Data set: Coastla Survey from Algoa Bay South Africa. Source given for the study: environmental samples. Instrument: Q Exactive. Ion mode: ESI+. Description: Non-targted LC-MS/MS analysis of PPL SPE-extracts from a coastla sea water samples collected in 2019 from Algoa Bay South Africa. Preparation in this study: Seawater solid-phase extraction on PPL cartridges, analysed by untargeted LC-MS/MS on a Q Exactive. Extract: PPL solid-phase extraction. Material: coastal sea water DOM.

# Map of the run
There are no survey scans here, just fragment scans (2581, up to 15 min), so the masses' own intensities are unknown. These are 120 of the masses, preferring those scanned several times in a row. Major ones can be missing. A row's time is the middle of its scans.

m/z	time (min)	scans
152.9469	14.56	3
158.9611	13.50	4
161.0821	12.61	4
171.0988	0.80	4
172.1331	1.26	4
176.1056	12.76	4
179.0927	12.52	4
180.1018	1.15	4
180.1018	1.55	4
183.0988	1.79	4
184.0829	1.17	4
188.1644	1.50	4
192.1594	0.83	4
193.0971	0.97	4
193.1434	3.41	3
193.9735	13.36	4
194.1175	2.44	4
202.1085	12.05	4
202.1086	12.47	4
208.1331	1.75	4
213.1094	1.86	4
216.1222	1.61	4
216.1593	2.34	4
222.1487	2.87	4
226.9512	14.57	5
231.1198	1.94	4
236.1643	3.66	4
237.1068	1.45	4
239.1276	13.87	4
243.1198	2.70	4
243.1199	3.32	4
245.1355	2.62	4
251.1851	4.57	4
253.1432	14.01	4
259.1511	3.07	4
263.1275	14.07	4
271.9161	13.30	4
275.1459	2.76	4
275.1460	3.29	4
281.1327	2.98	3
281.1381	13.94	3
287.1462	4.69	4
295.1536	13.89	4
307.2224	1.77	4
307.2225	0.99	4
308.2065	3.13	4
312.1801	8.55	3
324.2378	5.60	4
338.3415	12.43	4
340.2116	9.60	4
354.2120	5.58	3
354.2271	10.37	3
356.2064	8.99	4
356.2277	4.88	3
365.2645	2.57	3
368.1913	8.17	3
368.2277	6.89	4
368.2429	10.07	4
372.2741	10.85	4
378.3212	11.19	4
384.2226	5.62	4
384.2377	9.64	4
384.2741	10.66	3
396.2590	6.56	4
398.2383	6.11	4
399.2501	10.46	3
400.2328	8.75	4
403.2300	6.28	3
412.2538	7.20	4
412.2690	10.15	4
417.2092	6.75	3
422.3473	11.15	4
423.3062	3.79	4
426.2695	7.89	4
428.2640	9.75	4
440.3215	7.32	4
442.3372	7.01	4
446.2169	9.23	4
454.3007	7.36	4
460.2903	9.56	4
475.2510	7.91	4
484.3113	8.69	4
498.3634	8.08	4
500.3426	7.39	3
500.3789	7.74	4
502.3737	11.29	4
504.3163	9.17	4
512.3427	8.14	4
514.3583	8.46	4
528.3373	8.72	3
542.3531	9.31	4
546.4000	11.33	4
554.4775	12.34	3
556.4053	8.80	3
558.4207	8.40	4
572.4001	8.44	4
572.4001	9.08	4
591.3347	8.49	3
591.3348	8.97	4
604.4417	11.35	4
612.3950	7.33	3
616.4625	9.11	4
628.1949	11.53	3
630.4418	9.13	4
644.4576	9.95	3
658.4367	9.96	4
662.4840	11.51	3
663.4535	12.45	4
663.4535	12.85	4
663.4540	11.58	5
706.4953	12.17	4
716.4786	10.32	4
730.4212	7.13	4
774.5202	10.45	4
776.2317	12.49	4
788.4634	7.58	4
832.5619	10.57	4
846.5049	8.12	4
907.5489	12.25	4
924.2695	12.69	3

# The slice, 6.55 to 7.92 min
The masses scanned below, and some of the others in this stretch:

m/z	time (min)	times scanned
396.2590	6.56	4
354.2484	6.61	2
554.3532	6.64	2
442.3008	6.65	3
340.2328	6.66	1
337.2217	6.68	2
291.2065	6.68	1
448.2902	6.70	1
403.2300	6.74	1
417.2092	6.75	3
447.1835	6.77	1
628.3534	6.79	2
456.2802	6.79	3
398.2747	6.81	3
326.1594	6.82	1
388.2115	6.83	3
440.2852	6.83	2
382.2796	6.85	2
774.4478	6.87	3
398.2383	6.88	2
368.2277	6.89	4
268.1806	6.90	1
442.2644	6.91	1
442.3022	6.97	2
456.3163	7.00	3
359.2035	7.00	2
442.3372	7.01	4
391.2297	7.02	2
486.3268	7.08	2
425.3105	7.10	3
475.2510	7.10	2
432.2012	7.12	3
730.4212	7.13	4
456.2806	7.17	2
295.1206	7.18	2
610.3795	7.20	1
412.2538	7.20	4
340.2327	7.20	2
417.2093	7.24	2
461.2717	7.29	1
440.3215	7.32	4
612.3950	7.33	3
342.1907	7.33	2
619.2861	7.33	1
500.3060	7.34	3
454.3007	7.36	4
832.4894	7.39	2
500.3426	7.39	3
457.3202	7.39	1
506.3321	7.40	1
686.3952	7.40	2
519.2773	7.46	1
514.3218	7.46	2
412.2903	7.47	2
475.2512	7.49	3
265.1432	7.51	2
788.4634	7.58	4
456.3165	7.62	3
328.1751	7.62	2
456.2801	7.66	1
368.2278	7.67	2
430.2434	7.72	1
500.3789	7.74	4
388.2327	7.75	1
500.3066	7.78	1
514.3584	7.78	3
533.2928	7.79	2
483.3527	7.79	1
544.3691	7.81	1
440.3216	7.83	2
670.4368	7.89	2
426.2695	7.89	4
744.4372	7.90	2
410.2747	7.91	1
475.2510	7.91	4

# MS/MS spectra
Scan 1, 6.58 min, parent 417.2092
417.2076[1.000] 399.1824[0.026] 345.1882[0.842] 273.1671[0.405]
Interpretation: C18H34NaO9+; most likely C18H34O9 as [M+Na]+. No structure assigned. Estimated probability 0.93.
Assigned peaks:
273.1671 = C12H26NaO5+
345.1882 = C15H30NaO7+
417.2076 = precursor
Structure candidates for C18H34O9 [M+Na]+, most likely first:
O=C(O)CCOCCCOCCCOCCCOCCCOCCC(=O)O (in silico) (0.15)
C=CCOCCOCCOCCOCCOCCOCCOCCC(=O)O (0.08)
other (0.77)

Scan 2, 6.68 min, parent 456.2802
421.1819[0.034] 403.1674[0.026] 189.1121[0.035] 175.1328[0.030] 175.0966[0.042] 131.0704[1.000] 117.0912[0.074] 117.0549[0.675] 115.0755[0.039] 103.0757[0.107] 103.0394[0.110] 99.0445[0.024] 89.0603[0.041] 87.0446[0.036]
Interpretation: C20H42NO10+; most likely C20H38O10 as [M+NH4]+. No structure assigned. Estimated probability 0.70.
Assigned peaks:
89.0603 = C4H9O2+
103.0394 = C4H7O3+
103.0757 = C5H11O2+
117.0549 = C5H9O3+
117.0912 = C6H13O2+
131.0704 = C6H11O3+
175.0966 = C8H15O4+

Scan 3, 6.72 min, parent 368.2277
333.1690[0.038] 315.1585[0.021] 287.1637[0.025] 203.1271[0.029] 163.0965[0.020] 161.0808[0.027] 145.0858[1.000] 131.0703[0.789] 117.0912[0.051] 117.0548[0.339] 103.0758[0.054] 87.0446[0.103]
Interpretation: C16H34NO8+; most likely C16H30O8 as [M+NH4]+. No structure assigned. Estimated probability 0.71.
Assigned peaks:
87.0446 = C4H7O2+
103.0758 = C5H11O2+
117.0548 = C5H9O3+
117.0912 = C6H13O2+
131.0703 = C6H11O3+
145.0858 = C7H13O3+

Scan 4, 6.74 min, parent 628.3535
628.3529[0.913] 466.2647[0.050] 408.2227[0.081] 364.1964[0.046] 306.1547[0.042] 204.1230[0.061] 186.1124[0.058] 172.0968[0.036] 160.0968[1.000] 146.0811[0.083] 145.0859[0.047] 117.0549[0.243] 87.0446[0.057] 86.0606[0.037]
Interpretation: Formula candidates: C28H54NO14+, score 0.83. Assuming C28H54NO14+: fragment formulas: 466.2647 C21H40NO10+, 408.2227 C18H34NO9+, 364.1964 C16H30NO8+, 306.1547 C13H24NO7+, 204.1230 C9H18NO4+, 186.1124 C9H16NO3+, 160.0968 C7H14NO3+, 146.0811 C6H12NO3+, 145.0859 C7H13O3+, 117.0549 C5H9O3+, 87.0446 C4H7O2+. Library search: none.

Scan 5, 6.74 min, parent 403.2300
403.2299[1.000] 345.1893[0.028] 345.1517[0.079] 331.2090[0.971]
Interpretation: Tentative composition C18H36NaO8+. Estimated probability 0.86.
Assigned peaks:
331.2090 = C15H32NaO6+
345.1517 = C14H26NaO8+
403.2299 = precursor

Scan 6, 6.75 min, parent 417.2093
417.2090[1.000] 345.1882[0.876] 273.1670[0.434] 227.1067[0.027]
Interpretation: C18H34NaO9+; most likely C18H34O9 as [M+Na]+. No structure assigned. A better scan would help confirm this. Estimated probability 0.72.
Assigned peaks:
273.1670 = C12H26NaO5+
345.1882 = C15H30NaO7+
417.2090 = precursor

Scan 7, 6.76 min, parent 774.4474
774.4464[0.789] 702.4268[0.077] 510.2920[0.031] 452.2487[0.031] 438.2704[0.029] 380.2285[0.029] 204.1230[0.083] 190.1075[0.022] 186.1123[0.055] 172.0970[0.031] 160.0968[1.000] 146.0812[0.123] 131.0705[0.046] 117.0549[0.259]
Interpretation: Small ions: 160.0968 C7H14NO3+, 146.0812 C6H12NO3+, 117.0549 C5H9O3+. No confident formula. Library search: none.

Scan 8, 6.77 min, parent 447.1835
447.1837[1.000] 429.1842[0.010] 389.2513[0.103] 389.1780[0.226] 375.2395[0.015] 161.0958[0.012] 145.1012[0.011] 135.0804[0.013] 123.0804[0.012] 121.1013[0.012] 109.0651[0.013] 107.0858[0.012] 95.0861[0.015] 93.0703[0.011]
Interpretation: Small ions: 161.0958 C11H13O+, 135.0804 C9H11O+, 123.0804 C8H11O+, 121.1013 C9H13+, 109.0651 C7H9O+, 107.0858 C8H11+. No confident formula. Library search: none.

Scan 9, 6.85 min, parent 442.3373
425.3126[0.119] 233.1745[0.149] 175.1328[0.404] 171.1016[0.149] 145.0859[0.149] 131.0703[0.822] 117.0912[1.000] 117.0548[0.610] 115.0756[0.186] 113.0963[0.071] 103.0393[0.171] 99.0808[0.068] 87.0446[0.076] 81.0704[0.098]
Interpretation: [M+NH4]+ of C21H44O8; a weak lead is PPG (7), CC(O)COC(C)COC(C)COC(C)COC(C)COC(C)COC(C)CO or something close to it. Estimated probability 0.66. Class: Organooxygen compounds.
Assigned peaks:
81.0704 = C6H9+
87.0446 = C4H7O2+
99.0808 = C6H11O+
103.0393 = C4H7O3+
113.0963 = C7H13O+
115.0756 = C6H11O2+
117.0548 = C5H9O3+
117.0912 = C6H13O2+
131.0703 = C6H11O3+
145.0859 = C7H13O3+
171.1016 = C9H15O3+
175.1328 = C9H19O3+
233.1745 = C12H25O4+
Structure candidates for C21H44O8 [M+NH4]+, most likely first:
PPG (7), CC(O)COC(C)COC(C)COC(C)COC(C)COC(C)COC(C)CO (0.40)
OCCCOCCCOCCCOCCCOCCCOCCCOCCCO (0.16)
other (0.44)

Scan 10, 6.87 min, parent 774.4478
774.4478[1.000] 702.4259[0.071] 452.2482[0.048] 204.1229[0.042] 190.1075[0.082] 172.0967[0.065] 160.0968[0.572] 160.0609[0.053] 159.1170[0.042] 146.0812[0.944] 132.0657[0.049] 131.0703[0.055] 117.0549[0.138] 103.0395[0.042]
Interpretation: Small ions: 172.0967 C8H14NO3+, 160.0968 C7H14NO3+, 160.0609 C6H10NO4+, 146.0812 C6H12NO3+, 132.0657 C5H10NO3+, 131.0703 C6H11O3+, 117.0549 C5H9O3+. No confident formula. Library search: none.

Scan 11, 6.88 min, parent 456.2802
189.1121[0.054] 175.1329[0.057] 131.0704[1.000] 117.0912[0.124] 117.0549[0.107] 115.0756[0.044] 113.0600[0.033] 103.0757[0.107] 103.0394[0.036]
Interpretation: C20H42NO10+; most likely C20H38O10 as [M+NH4]+. No structure assigned. Estimated probability 0.80.
Assigned peaks:
103.0757 = C5H11O2+
115.0756 = C6H11O2+
117.0549 = C5H9O3+
117.0912 = C6H13O2+
131.0704 = C6H11O3+
175.1329 = C9H19O3+
189.1121 = C9H17O4+

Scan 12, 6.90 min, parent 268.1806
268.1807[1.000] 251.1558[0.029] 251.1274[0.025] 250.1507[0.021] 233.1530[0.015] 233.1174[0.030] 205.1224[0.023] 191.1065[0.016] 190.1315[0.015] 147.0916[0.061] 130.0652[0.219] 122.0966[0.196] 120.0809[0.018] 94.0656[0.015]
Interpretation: Formula candidates: C17H22N3+, score 0.90. Top candidate: [M+H]+ of C17H21N3. Assuming C17H22N3+: peaks explained: 147.0916 C9H11N2+, 130.0652 C9H8N+, 122.0966 C8H12N+, 120.0809 C8H10N+, 94.0656 C6H8N+. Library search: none.

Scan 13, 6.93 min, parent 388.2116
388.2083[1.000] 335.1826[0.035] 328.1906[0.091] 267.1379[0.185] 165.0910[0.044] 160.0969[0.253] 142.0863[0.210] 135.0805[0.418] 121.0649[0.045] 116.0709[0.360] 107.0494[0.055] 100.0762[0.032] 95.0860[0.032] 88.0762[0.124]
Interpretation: Losses from the precursor: C2H4O2 to 328.1906. Formula candidates: C22H30NO5+, score 0.81. Assuming C22H30NO5+: fragment formulas: 328.1906 C20H26NO3+, 267.1379 C18H19O2+, 165.0910 C10H13O2+, 160.0969 C7H14NO3+, 142.0863 C7H12NO2+, 135.0805 C9H11O+, 121.0649 C8H9O+, 116.0709 C5H10NO2+, 107.0494 C7H7O+, 100.0762 C5H10NO+, 95.0860 C7H11+, 88.0762 C4H10NO+. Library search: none.

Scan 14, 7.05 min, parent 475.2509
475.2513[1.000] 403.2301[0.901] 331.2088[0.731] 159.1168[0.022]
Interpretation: C21H40NaO10+; most likely C21H40O10 as [M+Na]+. No structure assigned. Estimated probability 0.84. Class: Carboxylic acids and derivatives.
Assigned peaks:
331.2088 = C15H32NaO6+
403.2301 = C18H36NaO8+
475.2513 = precursor

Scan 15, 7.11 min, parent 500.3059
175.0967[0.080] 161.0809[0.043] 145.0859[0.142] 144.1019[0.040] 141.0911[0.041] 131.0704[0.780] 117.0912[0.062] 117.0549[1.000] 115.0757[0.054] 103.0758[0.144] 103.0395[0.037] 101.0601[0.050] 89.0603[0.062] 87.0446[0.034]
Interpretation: Tentative composition C22H46NO11+. Estimated probability 0.67.
Assigned peaks:
89.0603 = C4H9O2+
101.0601 = C5H9O2+
103.0758 = C5H11O2+
115.0757 = C6H11O2+
117.0549 = C5H9O3+
117.0912 = C6H13O2+
131.0704 = C6H11O3+
141.0911 = C8H13O2+
145.0859 = C7H13O3+
161.0809 = C7H13O4+
175.0967 = C8H15O4+

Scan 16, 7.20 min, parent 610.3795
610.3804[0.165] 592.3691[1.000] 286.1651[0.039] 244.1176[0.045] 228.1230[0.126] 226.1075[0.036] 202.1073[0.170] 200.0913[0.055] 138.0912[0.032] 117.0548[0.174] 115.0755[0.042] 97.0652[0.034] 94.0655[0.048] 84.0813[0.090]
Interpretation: Losses from the precursor: H2O to 592.3691. Formula candidates: C29H56NO12+, score 0.88. Top candidate: [M+H]+ of C29H55NO12. Assuming C29H56NO12+: fragments: 592.3691 C29H54NO11+, 244.1176 C11H18NO5+, 228.1230 C11H18NO4+, 202.1073 C9H16NO4+, 200.0913 C9H14NO4+, 117.0548 C5H9O3+, 115.0755 C6H11O2+, 94.0655 C6H8N+, 84.0813 C5H10N+. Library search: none.

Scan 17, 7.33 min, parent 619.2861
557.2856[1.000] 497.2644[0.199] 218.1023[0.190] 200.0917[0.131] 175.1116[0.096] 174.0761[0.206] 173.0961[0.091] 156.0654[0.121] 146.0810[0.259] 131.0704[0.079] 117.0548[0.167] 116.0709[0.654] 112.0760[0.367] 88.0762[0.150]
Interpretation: Formula candidates: C31H43N2O11+, score 0.64. Top candidate: [M+H]+ of C31H42N2O11. Assuming C31H43N2O11+: peaks explained: 557.2856 C30H41N2O8+, 497.2644 C28H37N2O6+, 218.1023 C9H16NO5+, 200.0917 C9H14NO4+, 175.1116 C12H15O+, 174.0761 C7H12NO4+, 173.0961 C12H13O+, 156.0654 C7H10NO3+, 146.0810 C6H12NO3+, 131.0704 C6H11O3+, 117.0548 C5H9O3+, 116.0709 C5H10NO2+, 112.0760 C6H10NO+, 88.0762 C4H10NO+. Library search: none.

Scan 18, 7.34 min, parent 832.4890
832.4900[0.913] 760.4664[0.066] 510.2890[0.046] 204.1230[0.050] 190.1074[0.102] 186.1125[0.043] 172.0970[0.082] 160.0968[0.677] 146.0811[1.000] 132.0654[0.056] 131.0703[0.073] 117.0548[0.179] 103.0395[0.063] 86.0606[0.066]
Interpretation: Small ions: 172.0970 C8H14NO3+, 160.0968 C7H14NO3+, 146.0811 C6H12NO3+, 132.0654 C5H10NO3+, 131.0703 C6H11O3+, 117.0548 C5H9O3+, 103.0395 C4H7O3+. No confident formula. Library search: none.

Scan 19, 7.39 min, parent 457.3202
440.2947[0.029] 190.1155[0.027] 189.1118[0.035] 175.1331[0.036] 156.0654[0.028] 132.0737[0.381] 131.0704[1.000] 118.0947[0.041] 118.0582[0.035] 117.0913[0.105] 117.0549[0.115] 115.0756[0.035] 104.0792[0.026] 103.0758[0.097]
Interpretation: C21H46NO9+; most likely C21H42O9 as [M+NH4]+. No structure assigned. The selected precursor is its M+1 isotope peak. Estimated probability 0.77.

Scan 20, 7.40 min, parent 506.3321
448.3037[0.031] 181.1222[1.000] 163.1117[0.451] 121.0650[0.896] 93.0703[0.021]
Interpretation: Formula candidates: C25H48NO9+, score 0.88. Assuming C25H48NO9+: fragments: 181.1222 C11H17O2+, 163.1117 C11H15O+, 121.0650 C8H9O+. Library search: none.

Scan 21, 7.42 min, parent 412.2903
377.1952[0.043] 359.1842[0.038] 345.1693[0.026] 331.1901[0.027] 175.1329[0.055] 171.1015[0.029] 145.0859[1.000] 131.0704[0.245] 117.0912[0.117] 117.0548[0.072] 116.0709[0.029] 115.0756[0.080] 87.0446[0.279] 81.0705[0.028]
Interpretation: C19H42NO8+; most likely C19H38O8 as [M+NH4]+. No structure assigned. Estimated probability 0.81.
Assigned peaks:
87.0446 = C4H7O2+
115.0756 = C6H11O2+
117.0548 = C5H9O3+
117.0912 = C6H13O2+
131.0704 = C6H11O3+
145.0859 = C7H13O3+
175.1329 = C9H19O3+
Structure candidates for C19H38O8 [M+NH4]+, most likely first:
CCCCOCCOCCOCCOCCOCCOCCC(=O)OCC (0.46)
CCC(C)COCCOCCOCCOCCOCCOCCC(=O)OC (0.04)
other (0.50)

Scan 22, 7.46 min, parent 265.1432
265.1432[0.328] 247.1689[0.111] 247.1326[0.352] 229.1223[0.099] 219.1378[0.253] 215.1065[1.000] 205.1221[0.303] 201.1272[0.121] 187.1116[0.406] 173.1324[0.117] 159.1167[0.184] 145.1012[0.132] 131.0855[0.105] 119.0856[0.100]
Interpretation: [M+H]+ of C15H20O4; a weak lead is CC(C(=O)O)=C1CCC2(C)CCC(=O)C(C)C2C1=O or something close to it. Estimated probability 0.52.
Assigned peaks:
119.0856 = C9H11+
131.0855 = C10H11+
145.1012 = C11H13+
159.1167 = C12H15+
173.1324 = C13H17+
187.1116 = C13H15O+
201.1272 = C14H17O+
205.1221 = C13H17O2+
215.1065 = C14H15O2+
219.1378 = C14H19O2+
229.1223 = C15H17O2+
247.1326 = C15H19O3+
265.1432 = precursor

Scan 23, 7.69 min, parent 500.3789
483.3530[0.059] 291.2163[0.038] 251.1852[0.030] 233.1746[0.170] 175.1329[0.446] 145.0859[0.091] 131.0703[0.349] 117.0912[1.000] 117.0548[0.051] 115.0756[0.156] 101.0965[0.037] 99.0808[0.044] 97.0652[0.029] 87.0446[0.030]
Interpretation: [M+NH4]+ of C24H50O9, probably PPG (8), CC(O)COC(C)COC(C)COC(C)COC(C)COC(C)COC(C)COC(C)CO. Estimated probability 0.75. Class: Organooxygen compounds.
Assigned peaks:
99.0808 = C6H11O+
115.0756 = C6H11O2+
117.0548 = C5H9O3+
117.0912 = C6H13O2+
131.0703 = C6H11O3+
145.0859 = C7H13O3+
175.1329 = C9H19O3+
233.1746 = C12H25O4+
483.3530 = C24H51O9+
Structure candidates for C24H50O9 [M+NH4]+, most likely first:
PPG (8), CC(O)COC(C)COC(C)COC(C)COC(C)COC(C)COC(C)COC(C)CO (0.75)
OCCCOCCCOCCCOCCCOCCCOCCCOCCCOCCCO (0.05)
CC(O)COC(C)COC(C)COC(C)COCC(C)OCC(C)OCC(C)OCC(C)O (0.04)
other (0.16)

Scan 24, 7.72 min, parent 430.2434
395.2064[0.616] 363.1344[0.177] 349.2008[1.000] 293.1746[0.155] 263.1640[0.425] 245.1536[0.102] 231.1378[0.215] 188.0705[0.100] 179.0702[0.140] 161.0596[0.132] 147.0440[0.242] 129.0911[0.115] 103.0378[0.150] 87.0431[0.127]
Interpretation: C21H36NO8+; most likely C21H32O8 as [M+NH4]+. No structure assigned. Estimated probability 0.78.
Assigned peaks:
87.0431 = C4H7O2+
129.0911 = C7H13O2+
147.0440 = C9H7O2+
161.0596 = C10H9O2+
179.0702 = C10H11O3+
188.0705 = C11H10NO2+
231.1378 = C15H19O2+
263.1640 = C16H23O3+
293.1746 = C17H25O4+
349.2008 = C20H29O5+
395.2064 = C21H31O7+

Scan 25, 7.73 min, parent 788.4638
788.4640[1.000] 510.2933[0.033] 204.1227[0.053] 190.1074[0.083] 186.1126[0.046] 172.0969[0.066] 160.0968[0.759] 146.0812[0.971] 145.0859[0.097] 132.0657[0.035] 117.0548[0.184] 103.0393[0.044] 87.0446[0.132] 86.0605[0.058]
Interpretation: Small ions: 172.0969 C8H14NO3+, 160.0968 C7H14NO3+, 146.0812 C6H12NO3+, 145.0859 C7H13O3+, 117.0548 C5H9O3+, 86.0605 C4H8NO+. No confident formula. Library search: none.

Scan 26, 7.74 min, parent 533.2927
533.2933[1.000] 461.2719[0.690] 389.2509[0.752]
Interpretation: C24H46NaO11+; most likely C24H46O11 as [M+Na]+. No structure assigned. Estimated probability 0.75.
Assigned peaks:
389.2509 = C18H38NaO7+
461.2719 = C21H42NaO9+
533.2933 = precursor

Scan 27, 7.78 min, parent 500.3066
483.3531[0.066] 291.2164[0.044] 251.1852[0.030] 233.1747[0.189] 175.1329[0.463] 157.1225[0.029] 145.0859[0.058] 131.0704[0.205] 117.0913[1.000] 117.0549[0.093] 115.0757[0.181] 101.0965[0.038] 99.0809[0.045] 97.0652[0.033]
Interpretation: C22H46NO11+; most likely C22H42O11 as [M+NH4]+. No structure assigned. A better scan would help confirm this. Estimated probability 0.85.
Assigned peaks:
99.0809 = C6H11O+
115.0757 = C6H11O2+
117.0549 = C5H9O3+
117.0913 = C6H13O2+
131.0704 = C6H11O3+
145.0859 = C7H13O3+
175.1329 = C9H19O3+
233.1747 = C12H25O4+
291.2164 = C15H31O5+

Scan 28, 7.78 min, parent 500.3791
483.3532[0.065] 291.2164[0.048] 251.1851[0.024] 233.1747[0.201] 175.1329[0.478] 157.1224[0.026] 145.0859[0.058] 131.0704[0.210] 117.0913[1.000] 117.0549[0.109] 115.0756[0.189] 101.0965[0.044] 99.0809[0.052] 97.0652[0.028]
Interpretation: [M+NH4]+ of C24H50O9, probably PPG (8), CC(O)COC(C)COC(C)COC(C)COC(C)COC(C)COC(C)COC(C)CO. Estimated probability 0.76.
Assigned peaks:
99.0809 = C6H11O+
101.0965 = C6H13O+
115.0756 = C6H11O2+
117.0549 = C5H9O3+
117.0913 = C6H13O2+
131.0704 = C6H11O3+
145.0859 = C7H13O3+
175.1329 = C9H19O3+
233.1747 = C12H25O4+
483.3532 = C24H51O9+
Structure candidates for C24H50O9 [M+NH4]+, most likely first:
PPG (8), CC(O)COC(C)COC(C)COC(C)COC(C)COC(C)COC(C)COC(C)CO (0.76)
OCCCOCCCOCCCOCCCOCCCOCCCOCCCOCCCO (0.05)
CC(O)COC(C)COC(C)COC(C)COCC(C)OCC(C)OCC(C)OCC(C)O (0.04)
other (0.15)

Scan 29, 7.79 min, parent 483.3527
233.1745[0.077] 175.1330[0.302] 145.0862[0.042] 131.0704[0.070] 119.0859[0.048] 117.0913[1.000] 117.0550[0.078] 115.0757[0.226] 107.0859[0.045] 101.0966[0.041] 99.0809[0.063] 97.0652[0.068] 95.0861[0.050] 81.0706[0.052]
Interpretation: Elutes with scan 23, and together they fit one molecule, C24H50O9, as [M+NH4]+ there and [M+H]+ here. Likely PPG (8), CC(O)COC(C)COC(C)COC(C)COC(C)COC(C)COC(C)COC(C)CO or a close isomer (C24H50O9, [M+H]+). Estimated probability 0.88.
Assigned peaks:
81.0706 = C6H9+
95.0861 = C7H11+
97.0652 = C6H9O+
99.0809 = C6H11O+
101.0966 = C6H13O+
107.0859 = C8H11+
115.0757 = C6H11O2+
117.0550 = C5H9O3+
117.0913 = C6H13O2+
119.0859 = C9H11+
131.0704 = C6H11O3+
145.0862 = C7H13O3+
175.1330 = C9H19O3+
233.1745 = C12H25O4+
Structure candidates for C24H50O9 [M+H]+, most likely first:
PPG (8), CC(O)COC(C)COC(C)COC(C)COC(C)COC(C)COC(C)COC(C)CO (0.32)
CC(O)COC(C)COC(C)COC(C)COCC(C)OCC(C)OCC(C)OCC(C)O (0.06)
other (0.62)

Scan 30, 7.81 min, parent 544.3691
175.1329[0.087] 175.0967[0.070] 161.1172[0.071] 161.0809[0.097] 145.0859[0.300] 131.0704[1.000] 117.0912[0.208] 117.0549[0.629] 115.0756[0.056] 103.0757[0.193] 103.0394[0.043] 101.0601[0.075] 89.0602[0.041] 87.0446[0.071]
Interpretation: Small ions: 161.1172 C8H17O3+, 161.0809 C7H13O4+, 145.0859 C7H13O3+, 131.0704 C6H11O3+, 117.0912 C6H13O2+, 117.0549 C5H9O3+, 115.0756 C6H11O2+, 103.0757 C5H11O2+, 101.0601 C5H9O2+. Formula candidates: C25H54NO11+, score 0.46. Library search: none.

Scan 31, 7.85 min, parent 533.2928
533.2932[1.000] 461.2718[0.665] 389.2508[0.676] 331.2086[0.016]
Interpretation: C24H46NaO11+; most likely C24H46O11 as [M+Na]+. No structure assigned. Estimated probability 0.75.
Assigned peaks:
389.2508 = C18H38NaO7+
461.2718 = C21H42NaO9+
533.2932 = precursor

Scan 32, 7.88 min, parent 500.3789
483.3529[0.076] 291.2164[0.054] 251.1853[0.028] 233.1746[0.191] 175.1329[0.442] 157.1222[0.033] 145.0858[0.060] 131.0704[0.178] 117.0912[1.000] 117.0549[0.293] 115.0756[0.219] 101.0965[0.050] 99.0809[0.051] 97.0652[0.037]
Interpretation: [M+NH4]+ of C24H50O9, probably PPG (8), CC(O)COC(C)COC(C)COC(C)COC(C)COC(C)COC(C)COC(C)CO. Estimated probability 0.75.
Assigned peaks:
99.0809 = C6H11O+
101.0965 = C6H13O+
115.0756 = C6H11O2+
117.0549 = C5H9O3+
117.0912 = C6H13O2+
131.0704 = C6H11O3+
145.0858 = C7H13O3+
175.1329 = C9H19O3+
233.1746 = C12H25O4+
483.3529 = C24H51O9+
Structure candidates for C24H50O9 [M+NH4]+, most likely first:
PPG (8), CC(O)COC(C)COC(C)COC(C)COC(C)COC(C)COC(C)COC(C)CO (0.75)
OCCCOCCCOCCCOCCCOCCCOCCCOCCCOCCCO (0.05)
CC(O)COC(C)COC(C)COC(C)COCC(C)OCC(C)OCC(C)OCC(C)O (0.04)
other (0.16)

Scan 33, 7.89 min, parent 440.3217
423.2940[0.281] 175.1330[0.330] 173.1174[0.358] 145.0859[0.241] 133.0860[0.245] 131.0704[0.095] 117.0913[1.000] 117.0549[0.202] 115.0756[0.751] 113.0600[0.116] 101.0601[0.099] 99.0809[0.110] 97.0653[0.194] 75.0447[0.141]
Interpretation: C21H46NO8+; most likely C21H42O8 as [M+NH4]+. No structure assigned. Estimated probability 0.88.
Assigned peaks:
75.0447 = C3H7O2+
97.0653 = C6H9O+
99.0809 = C6H11O+
101.0601 = C5H9O2+
113.0600 = C6H9O2+
115.0756 = C6H11O2+
117.0549 = C5H9O3+
117.0913 = C6H13O2+
131.0704 = C6H11O3+
133.0860 = C6H13O3+
145.0859 = C7H13O3+
173.1174 = C9H17O3+
175.1330 = C9H19O3+

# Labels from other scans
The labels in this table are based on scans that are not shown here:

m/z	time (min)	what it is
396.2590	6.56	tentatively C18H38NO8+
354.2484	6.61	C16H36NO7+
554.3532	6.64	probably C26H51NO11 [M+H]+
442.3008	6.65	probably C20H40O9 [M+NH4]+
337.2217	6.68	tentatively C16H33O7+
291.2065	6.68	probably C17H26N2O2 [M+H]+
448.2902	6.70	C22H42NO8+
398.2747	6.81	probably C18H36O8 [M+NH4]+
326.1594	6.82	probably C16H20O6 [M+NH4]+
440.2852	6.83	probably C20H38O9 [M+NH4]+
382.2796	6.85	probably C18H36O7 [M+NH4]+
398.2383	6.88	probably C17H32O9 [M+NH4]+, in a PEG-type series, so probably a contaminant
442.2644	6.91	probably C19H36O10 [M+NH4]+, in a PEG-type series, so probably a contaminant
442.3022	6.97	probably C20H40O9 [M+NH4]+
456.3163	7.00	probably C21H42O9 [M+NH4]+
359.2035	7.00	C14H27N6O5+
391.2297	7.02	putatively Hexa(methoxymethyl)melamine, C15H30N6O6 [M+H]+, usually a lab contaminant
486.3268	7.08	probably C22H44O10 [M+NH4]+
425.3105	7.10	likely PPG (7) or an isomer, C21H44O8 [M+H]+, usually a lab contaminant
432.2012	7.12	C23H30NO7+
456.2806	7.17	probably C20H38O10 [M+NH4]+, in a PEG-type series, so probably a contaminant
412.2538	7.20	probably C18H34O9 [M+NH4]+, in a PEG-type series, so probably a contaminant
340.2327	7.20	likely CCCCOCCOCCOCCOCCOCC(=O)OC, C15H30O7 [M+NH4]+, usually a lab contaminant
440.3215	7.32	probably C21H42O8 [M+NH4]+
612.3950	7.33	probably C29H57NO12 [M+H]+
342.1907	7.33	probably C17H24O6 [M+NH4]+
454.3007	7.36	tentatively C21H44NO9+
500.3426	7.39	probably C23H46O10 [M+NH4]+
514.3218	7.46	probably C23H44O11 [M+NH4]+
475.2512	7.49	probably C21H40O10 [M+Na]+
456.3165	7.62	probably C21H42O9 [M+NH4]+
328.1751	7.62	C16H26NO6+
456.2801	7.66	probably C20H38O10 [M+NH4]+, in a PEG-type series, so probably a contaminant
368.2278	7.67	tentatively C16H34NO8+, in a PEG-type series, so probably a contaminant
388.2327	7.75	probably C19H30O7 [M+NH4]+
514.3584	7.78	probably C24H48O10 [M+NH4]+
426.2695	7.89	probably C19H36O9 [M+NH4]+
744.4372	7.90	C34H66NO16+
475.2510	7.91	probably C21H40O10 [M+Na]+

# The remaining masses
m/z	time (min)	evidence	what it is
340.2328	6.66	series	likely an ethoxylated polymer, one of a series 44.026 Da apart in neutral mass
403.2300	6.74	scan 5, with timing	probably [M+Na]+ of the molecule that gives 398.2747 (C18H36O8)
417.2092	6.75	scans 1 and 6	probably C18H34O9 [M+Na]+
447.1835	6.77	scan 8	unlabelled
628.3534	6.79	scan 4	unlabelled
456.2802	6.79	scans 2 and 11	probably C20H38O10 [M+NH4]+, in a PEG-type series, so probably a contaminant
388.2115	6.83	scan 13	unlabelled
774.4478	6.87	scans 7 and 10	unlabelled
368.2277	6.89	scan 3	probably C16H30O8 [M+NH4]+, in a PEG-type series, so probably a contaminant
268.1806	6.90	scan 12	unlabelled
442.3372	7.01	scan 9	tentatively PPG (7) or an isomer, C21H44O8 [M+NH4]+, usually a lab contaminant
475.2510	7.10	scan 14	probably C21H40O10 [M+Na]+
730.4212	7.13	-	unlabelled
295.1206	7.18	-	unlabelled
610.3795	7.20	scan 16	unlabelled
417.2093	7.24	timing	probably [M+Na]+ of the molecule that gives 412.2538 (C18H34O9), in a PEG-type series, so probably a contaminant
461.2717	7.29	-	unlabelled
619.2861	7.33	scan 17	unlabelled
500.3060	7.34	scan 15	tentatively C22H46NO11+, in a PEG-type series, so probably a contaminant
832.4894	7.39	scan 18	unlabelled
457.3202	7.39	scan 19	perhaps an isotope peak of C21H46NO9+
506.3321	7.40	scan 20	unlabelled
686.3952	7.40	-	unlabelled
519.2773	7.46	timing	probably [M+Na]+ of the molecule that gives 514.3218 (C23H44O11)
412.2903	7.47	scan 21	probably C19H38O8 [M+NH4]+
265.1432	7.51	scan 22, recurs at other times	tentatively CC(C(=O)O)=C1CCC2(C)CCC(=O)C(C)C2C1=O or an isomer, C15H20O4 [M+H]+ (perhaps background, or a peak's tail)
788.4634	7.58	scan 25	unlabelled
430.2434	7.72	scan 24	probably C21H32O8 [M+NH4]+
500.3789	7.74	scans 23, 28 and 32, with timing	probably [M+NH4]+ of the molecule that gives 483.3527 (likely PPG (8) or an isomer), usually a lab contaminant
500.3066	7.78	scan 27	probably C22H42O11 [M+NH4]+, in a PEG-type series, so probably a contaminant
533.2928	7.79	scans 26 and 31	probably C24H46O11 [M+Na]+
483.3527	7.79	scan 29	likely PPG (8) or an isomer, C24H50O9 [M+H]+, usually a lab contaminant
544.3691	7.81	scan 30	unlabelled
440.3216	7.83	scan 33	probably C21H42O8 [M+NH4]+
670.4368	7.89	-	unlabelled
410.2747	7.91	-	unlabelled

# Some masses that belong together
- At 6.81 min, 2 masses probably come from one molecule, C18H36O8: 398.2747 [M+NH4]+ and 403.2300 [M+Na]+.
- At 7.20 min, 2 masses probably come from one molecule, C18H34O9, in a PEG-type series, so probably a contaminant: 412.2538 [M+NH4]+ and 417.2093 [M+Na]+.
- At 7.46 min, 2 masses probably come from one molecule, C23H44O11: 514.3218 [M+NH4]+ and 519.2773 [M+Na]+.
- At 7.79 min, 2 masses probably come from one molecule, likely PPG (8) or an isomer (C24H50O9), usually a lab contaminant: 483.3527 [M+H]+ and 500.3789 [M+NH4]+.